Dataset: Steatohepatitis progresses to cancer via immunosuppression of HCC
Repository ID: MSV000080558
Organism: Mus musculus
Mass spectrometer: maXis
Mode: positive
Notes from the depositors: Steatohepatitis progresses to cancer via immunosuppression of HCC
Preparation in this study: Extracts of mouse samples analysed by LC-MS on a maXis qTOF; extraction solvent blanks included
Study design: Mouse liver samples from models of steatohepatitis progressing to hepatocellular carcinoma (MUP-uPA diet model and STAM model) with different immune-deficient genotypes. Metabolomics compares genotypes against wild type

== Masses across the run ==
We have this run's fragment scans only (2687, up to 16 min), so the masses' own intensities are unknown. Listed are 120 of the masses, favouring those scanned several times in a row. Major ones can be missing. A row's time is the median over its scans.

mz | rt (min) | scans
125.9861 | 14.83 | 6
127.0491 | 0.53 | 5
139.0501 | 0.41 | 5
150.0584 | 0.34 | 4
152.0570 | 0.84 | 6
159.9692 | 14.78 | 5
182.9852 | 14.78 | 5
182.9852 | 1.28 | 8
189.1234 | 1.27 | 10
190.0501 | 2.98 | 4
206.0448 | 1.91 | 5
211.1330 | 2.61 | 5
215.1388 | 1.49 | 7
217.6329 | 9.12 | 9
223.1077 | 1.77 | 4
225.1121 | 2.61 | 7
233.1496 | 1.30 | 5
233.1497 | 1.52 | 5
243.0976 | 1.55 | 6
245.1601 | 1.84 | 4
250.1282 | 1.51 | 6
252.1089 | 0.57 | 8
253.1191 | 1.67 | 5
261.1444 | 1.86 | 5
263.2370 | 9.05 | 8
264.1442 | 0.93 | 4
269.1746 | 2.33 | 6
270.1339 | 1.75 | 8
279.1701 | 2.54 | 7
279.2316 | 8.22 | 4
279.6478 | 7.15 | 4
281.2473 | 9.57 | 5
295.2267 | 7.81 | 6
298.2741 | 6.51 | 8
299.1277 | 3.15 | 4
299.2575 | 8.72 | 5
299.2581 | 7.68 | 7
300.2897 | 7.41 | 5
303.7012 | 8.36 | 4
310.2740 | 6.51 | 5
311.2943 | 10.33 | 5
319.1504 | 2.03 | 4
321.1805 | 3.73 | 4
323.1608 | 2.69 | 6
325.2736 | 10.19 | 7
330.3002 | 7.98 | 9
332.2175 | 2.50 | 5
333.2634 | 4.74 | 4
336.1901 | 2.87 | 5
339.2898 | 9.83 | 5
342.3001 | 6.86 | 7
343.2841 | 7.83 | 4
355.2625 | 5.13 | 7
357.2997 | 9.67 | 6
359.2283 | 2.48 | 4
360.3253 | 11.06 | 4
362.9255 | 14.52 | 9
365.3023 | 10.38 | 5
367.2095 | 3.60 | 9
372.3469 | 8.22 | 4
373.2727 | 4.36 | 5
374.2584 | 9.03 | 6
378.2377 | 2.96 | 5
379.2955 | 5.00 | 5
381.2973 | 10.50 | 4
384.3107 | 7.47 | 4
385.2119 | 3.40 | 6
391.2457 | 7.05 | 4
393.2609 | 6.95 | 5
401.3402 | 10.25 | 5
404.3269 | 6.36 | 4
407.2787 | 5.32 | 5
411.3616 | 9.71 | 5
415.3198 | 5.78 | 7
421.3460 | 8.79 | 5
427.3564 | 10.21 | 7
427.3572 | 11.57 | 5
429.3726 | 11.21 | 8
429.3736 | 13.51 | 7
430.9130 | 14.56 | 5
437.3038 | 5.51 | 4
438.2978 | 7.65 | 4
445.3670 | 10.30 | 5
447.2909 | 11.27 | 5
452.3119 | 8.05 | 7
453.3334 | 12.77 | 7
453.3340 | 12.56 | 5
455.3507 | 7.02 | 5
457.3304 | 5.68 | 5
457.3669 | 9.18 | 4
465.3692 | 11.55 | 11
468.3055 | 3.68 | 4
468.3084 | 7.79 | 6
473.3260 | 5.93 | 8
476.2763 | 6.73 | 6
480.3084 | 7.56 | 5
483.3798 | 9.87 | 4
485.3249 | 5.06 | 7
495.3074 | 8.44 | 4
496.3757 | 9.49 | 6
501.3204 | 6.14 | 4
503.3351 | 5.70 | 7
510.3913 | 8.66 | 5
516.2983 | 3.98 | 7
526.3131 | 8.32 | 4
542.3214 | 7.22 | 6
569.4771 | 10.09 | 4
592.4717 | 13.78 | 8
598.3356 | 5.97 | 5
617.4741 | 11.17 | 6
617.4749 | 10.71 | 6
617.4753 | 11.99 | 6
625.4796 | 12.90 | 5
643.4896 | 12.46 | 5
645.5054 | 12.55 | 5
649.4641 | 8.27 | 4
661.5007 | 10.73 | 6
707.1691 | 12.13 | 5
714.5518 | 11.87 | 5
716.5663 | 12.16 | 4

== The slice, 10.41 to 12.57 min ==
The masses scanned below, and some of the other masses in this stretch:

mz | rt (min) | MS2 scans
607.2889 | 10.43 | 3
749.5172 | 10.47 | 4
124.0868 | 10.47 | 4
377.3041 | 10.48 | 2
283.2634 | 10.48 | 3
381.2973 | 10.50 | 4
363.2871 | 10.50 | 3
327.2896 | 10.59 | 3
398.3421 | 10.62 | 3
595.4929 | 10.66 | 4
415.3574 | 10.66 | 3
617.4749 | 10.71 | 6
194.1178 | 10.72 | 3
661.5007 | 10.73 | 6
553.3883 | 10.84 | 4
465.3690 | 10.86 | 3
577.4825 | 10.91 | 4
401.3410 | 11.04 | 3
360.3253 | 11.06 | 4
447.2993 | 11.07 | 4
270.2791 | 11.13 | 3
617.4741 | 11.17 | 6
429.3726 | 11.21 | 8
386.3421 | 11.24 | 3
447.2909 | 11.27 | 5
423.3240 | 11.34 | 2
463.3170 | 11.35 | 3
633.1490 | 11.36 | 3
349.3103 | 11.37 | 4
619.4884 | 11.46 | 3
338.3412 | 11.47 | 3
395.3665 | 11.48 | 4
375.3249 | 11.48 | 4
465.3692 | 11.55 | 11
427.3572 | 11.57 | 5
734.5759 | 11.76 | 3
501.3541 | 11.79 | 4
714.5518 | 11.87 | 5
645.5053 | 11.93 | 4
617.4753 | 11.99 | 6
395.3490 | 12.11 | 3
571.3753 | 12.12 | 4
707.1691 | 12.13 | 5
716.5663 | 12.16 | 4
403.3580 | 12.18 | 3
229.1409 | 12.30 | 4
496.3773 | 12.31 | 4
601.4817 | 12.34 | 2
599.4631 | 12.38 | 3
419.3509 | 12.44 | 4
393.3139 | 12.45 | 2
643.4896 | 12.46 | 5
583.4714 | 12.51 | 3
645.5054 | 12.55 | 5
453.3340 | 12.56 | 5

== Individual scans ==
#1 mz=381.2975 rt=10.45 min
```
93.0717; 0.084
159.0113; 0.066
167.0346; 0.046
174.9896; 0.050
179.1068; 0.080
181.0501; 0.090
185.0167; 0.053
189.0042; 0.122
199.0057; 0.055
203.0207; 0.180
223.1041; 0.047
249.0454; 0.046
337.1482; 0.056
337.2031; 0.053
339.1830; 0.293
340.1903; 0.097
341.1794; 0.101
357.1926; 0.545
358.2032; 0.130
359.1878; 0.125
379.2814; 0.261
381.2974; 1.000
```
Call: Ion formula probably C21H42NaO4+. A better scan would help confirm this. Much of the strong signal is not assigned to this ion.

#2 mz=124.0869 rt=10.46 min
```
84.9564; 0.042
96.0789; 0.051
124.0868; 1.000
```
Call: Ion formula C6H10N3+; adduct and structure open. A better scan would help confirm this.

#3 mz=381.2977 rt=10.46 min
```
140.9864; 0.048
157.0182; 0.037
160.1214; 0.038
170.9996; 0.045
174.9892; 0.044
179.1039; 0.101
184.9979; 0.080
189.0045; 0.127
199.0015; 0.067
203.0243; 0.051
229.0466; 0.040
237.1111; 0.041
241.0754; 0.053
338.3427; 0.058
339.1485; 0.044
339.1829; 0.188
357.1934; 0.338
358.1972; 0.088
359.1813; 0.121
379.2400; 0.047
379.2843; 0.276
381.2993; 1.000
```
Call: Ion formula probably C21H42NaO4+. A better scan would help confirm this.

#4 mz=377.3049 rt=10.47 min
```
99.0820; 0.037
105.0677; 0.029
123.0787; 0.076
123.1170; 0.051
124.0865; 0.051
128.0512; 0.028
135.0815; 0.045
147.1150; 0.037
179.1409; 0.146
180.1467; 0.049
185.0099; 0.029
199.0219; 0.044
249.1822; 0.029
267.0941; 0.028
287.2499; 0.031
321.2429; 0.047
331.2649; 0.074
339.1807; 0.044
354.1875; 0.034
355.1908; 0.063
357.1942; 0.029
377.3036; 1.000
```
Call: Ion formula probably C24H41O3+. A better scan would help confirm this.

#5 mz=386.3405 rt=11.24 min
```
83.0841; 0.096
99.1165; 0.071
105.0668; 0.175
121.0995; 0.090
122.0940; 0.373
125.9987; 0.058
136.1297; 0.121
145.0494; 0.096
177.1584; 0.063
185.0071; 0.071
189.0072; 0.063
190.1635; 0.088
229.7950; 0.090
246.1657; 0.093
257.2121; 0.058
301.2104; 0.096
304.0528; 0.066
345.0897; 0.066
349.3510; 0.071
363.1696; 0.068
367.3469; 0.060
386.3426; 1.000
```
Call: Ion formula C26H44NO+; adduct and structure open. A better scan would help confirm this.

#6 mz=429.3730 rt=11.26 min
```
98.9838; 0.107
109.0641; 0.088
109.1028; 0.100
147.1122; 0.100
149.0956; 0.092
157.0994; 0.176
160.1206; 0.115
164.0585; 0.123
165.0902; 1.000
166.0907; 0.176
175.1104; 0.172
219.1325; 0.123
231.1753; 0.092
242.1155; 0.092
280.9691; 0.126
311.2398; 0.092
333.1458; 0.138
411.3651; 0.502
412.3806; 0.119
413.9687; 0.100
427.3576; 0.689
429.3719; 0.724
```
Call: Ion formula probably C29H49O2+.

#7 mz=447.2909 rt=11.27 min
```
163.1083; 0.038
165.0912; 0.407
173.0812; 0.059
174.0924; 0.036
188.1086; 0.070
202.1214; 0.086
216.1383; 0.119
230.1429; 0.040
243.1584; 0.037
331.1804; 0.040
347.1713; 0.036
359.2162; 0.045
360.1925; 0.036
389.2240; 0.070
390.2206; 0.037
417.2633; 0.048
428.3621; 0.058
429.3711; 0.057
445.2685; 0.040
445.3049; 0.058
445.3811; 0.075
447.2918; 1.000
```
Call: Fragments with one fitting formula: 165.0912 C10H13O2+.

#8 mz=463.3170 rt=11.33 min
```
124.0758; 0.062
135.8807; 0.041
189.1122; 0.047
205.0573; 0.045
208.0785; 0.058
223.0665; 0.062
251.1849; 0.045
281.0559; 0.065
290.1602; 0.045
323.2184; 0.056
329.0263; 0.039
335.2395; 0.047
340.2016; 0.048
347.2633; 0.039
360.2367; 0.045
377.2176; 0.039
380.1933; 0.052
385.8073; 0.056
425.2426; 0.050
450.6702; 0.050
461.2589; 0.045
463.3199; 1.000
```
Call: Ion formula probably C29H44NaO3+. Another ion of the same compound would help confirm this.

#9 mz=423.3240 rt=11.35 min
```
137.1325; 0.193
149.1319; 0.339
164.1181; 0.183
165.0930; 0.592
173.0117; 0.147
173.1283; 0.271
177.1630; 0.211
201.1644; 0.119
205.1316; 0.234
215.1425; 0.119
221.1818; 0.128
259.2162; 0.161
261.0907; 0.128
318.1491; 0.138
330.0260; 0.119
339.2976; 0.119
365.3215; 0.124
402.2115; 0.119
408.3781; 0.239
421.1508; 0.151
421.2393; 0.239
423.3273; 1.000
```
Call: Ion formula probably C29H43O2+. A better scan would help confirm this. Much of the strong signal is not assigned to this ion.

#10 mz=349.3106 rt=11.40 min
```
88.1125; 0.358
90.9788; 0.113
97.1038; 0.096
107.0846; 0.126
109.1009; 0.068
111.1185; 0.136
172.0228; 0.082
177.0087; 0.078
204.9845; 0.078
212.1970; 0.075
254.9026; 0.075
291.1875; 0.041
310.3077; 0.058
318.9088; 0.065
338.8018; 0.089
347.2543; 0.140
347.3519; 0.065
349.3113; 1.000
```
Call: Fragments with one fitting formula: 109.1009 C8H13+, 88.1125 C5H14N+.

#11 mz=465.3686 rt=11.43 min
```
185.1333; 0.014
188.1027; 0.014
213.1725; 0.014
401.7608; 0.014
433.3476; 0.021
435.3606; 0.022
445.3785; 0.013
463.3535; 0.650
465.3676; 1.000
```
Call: Candidate ion formulas, none certain: C27H49N2O4+ 0.14.

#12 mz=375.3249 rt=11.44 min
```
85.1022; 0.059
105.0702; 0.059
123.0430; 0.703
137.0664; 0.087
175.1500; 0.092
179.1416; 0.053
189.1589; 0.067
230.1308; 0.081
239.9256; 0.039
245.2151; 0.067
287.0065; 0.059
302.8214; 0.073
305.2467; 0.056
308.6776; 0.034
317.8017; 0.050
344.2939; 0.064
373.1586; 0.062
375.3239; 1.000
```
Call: C25H43O2+; most likely C25H42O2 as [M+H]+. No structure assigned. A better scan would help confirm this.
Assigned peaks: 375.3239: C25H43O2+ precursor | 305.2467: C20H33O2+ | 123.0430: C7H7O2+ | 105.0702: C8H9+

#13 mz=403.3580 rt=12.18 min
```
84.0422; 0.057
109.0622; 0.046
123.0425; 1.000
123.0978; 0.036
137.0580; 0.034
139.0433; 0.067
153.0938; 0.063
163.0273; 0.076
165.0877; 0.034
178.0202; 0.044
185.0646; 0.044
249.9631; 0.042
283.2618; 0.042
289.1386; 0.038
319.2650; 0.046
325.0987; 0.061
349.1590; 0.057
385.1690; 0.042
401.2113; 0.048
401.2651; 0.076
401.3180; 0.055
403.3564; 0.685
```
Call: Ion formula probably C27H47O2+. A better scan would help confirm this. Much of the strong signal is not assigned to this ion.

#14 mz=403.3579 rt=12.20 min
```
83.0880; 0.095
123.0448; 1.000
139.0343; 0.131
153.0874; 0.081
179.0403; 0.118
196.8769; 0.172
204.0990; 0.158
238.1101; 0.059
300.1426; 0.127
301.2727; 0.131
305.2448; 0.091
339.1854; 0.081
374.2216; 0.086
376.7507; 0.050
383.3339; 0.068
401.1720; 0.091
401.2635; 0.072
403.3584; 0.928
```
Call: Ion formula probably C27H47O2+. A better scan would help confirm this.
Chance of each structure for C27H46O2 [M+H]+: icosyl benzoate, CCCCCCCCCCCCCCCCCCCCOC(=O)c1ccccc1: 0.10 | icosan-9-yl benzoate, CCCCCCCCCCCC(CCCCCCCC)OC(=O)c1ccccc1: 0.05 | 2-octyldodecyl benzoate, CCCCCCCCCCC(CCCCCCCC)COC(=O)c1ccccc1: 0.04 | none of these: 0.81
Assigned peaks: 403.3584: C27H47O2+ precursor | 123.0448: C7H7O2+

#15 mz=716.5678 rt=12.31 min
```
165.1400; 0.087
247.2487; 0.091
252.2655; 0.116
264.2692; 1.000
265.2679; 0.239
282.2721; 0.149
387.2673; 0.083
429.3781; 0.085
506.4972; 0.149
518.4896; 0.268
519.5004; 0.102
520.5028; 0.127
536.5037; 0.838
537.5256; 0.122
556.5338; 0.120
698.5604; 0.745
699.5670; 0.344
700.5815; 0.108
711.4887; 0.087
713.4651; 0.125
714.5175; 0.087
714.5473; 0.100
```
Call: Likely the lipid HexCer 34:1;O3 (C40H77NO9, [M+H]+).

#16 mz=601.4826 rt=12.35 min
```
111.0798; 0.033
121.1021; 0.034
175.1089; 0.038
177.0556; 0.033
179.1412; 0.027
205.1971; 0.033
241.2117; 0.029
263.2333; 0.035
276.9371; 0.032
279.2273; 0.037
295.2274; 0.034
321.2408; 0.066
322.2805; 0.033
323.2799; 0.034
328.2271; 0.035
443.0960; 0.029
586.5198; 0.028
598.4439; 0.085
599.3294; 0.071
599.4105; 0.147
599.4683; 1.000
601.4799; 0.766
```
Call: Ion formula probably C38H65O5+.

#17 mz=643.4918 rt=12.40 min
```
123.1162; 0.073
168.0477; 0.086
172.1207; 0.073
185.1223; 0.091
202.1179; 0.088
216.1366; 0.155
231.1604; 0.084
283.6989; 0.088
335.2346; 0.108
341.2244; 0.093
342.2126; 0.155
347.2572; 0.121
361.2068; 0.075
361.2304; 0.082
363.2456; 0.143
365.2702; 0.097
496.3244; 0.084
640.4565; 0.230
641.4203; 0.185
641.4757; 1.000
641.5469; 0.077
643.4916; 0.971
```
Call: Ion formula probably C38H68NaO6+. A better scan would help confirm this.

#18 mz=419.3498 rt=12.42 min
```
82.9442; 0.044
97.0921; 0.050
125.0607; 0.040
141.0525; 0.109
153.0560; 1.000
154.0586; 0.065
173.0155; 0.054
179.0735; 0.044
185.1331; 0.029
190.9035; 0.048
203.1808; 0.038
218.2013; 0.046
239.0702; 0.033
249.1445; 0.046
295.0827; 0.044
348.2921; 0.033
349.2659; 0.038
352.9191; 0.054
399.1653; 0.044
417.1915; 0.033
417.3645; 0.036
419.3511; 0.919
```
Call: Ion formula probably C27H47O3+. A better scan would help confirm this.

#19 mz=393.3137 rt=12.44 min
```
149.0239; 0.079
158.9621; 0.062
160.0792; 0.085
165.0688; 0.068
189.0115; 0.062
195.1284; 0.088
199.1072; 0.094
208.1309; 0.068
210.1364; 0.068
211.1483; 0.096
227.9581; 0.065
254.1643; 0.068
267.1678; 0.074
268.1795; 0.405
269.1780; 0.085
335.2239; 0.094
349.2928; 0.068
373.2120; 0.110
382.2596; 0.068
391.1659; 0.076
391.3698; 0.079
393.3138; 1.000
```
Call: Ion formula probably C28H41O+. A better scan would help confirm this.

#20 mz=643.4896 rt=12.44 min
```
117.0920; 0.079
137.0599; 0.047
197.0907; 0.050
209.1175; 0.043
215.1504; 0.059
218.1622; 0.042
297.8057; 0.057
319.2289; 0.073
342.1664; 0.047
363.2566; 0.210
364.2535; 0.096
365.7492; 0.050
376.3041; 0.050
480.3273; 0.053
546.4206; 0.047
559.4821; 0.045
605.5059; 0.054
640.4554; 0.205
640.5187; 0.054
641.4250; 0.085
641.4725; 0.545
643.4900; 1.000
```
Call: Ion formula probably C38H68NaO6+. A better scan would help confirm this.

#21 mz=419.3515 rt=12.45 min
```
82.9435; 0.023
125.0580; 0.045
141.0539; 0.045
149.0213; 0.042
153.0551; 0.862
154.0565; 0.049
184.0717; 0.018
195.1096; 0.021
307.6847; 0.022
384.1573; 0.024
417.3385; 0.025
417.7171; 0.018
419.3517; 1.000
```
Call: Ion formula probably C27H47O3+. A better scan would help confirm this.
Assigned peaks: 419.3517: C27H47O3+ precursor | 153.0551: C8H9O3+ | 141.0539: C7H9O3+

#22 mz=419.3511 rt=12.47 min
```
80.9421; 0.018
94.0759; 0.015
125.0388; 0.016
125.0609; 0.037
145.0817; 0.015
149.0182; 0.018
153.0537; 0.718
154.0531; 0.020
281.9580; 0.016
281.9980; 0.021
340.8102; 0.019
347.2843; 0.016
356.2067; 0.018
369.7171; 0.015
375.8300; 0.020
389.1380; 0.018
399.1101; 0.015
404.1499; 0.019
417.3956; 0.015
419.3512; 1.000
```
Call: C27H47O3+; most likely C27H46O3 as [M+H]+. No structure assigned.
Assigned peaks: 419.3512: C27H47O3+ precursor | 153.0537: C8H9O3+

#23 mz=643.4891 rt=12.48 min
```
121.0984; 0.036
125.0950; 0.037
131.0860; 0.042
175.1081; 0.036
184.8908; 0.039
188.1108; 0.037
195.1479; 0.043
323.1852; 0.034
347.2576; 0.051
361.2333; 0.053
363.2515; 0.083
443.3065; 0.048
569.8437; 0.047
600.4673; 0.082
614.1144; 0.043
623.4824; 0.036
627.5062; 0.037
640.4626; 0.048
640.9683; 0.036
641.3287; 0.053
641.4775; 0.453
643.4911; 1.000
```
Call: Ion formula probably C38H68NaO6+. A better scan would help confirm this.

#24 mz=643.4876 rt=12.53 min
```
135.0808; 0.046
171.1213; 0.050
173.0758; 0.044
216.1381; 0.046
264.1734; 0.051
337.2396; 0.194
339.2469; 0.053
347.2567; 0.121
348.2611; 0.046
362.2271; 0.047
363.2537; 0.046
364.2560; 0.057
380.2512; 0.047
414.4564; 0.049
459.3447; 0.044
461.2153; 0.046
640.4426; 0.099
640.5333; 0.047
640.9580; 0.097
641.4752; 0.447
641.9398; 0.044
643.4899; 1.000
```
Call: Ion formula probably C38H68NaO6+. A better scan would help confirm this.

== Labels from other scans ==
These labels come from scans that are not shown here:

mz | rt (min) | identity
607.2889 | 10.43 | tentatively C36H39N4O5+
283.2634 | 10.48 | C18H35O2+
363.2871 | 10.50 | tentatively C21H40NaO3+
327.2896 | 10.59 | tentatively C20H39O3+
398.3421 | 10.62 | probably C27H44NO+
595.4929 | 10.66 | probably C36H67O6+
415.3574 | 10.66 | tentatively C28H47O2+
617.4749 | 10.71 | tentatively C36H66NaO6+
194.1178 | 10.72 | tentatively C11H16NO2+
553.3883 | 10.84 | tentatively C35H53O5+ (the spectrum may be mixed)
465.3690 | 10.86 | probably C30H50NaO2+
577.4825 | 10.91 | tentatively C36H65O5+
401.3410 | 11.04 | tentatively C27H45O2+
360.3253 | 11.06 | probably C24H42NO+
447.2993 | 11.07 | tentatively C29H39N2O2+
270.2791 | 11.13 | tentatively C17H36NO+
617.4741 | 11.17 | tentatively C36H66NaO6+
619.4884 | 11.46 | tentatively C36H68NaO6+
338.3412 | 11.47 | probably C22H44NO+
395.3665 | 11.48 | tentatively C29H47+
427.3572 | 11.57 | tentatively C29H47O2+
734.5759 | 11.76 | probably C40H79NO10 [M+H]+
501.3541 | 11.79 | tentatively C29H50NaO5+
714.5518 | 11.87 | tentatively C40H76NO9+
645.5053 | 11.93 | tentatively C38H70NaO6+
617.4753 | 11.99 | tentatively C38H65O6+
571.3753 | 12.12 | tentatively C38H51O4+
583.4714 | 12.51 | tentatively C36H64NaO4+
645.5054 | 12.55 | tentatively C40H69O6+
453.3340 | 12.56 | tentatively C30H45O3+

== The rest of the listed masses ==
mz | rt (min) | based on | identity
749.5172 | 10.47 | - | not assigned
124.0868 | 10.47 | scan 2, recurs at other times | probably C6H10N3+ (perhaps background, or a peak's tail)
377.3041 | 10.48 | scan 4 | tentatively C24H41O3+
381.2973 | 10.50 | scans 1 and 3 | tentatively C21H42NaO4+ (the spectrum may be mixed)
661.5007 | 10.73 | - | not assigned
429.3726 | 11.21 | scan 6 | tentatively C29H49O2+
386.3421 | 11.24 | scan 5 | probably C26H44NO+
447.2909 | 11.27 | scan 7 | not assigned
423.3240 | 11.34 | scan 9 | tentatively C29H43O2+ (the spectrum may be mixed)
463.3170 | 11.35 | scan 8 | tentatively C29H44NaO3+
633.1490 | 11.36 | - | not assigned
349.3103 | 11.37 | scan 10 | not assigned
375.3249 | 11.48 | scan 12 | probably C25H42O2 [M+H]+
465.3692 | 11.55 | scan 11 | not assigned
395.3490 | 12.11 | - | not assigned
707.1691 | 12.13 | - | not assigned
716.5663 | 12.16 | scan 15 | likely HexCer 34:1;O3, C40H77NO9 [M+H]+
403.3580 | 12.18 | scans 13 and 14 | tentatively C27H47O2+ (the spectrum may be mixed)
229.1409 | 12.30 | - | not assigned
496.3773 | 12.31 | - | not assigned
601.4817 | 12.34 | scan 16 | tentatively C38H65O5+
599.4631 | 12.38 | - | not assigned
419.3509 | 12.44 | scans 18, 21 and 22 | probably C27H46O3 [M+H]+
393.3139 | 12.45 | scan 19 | tentatively C28H41O+
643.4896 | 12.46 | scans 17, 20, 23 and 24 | tentatively C38H68NaO6+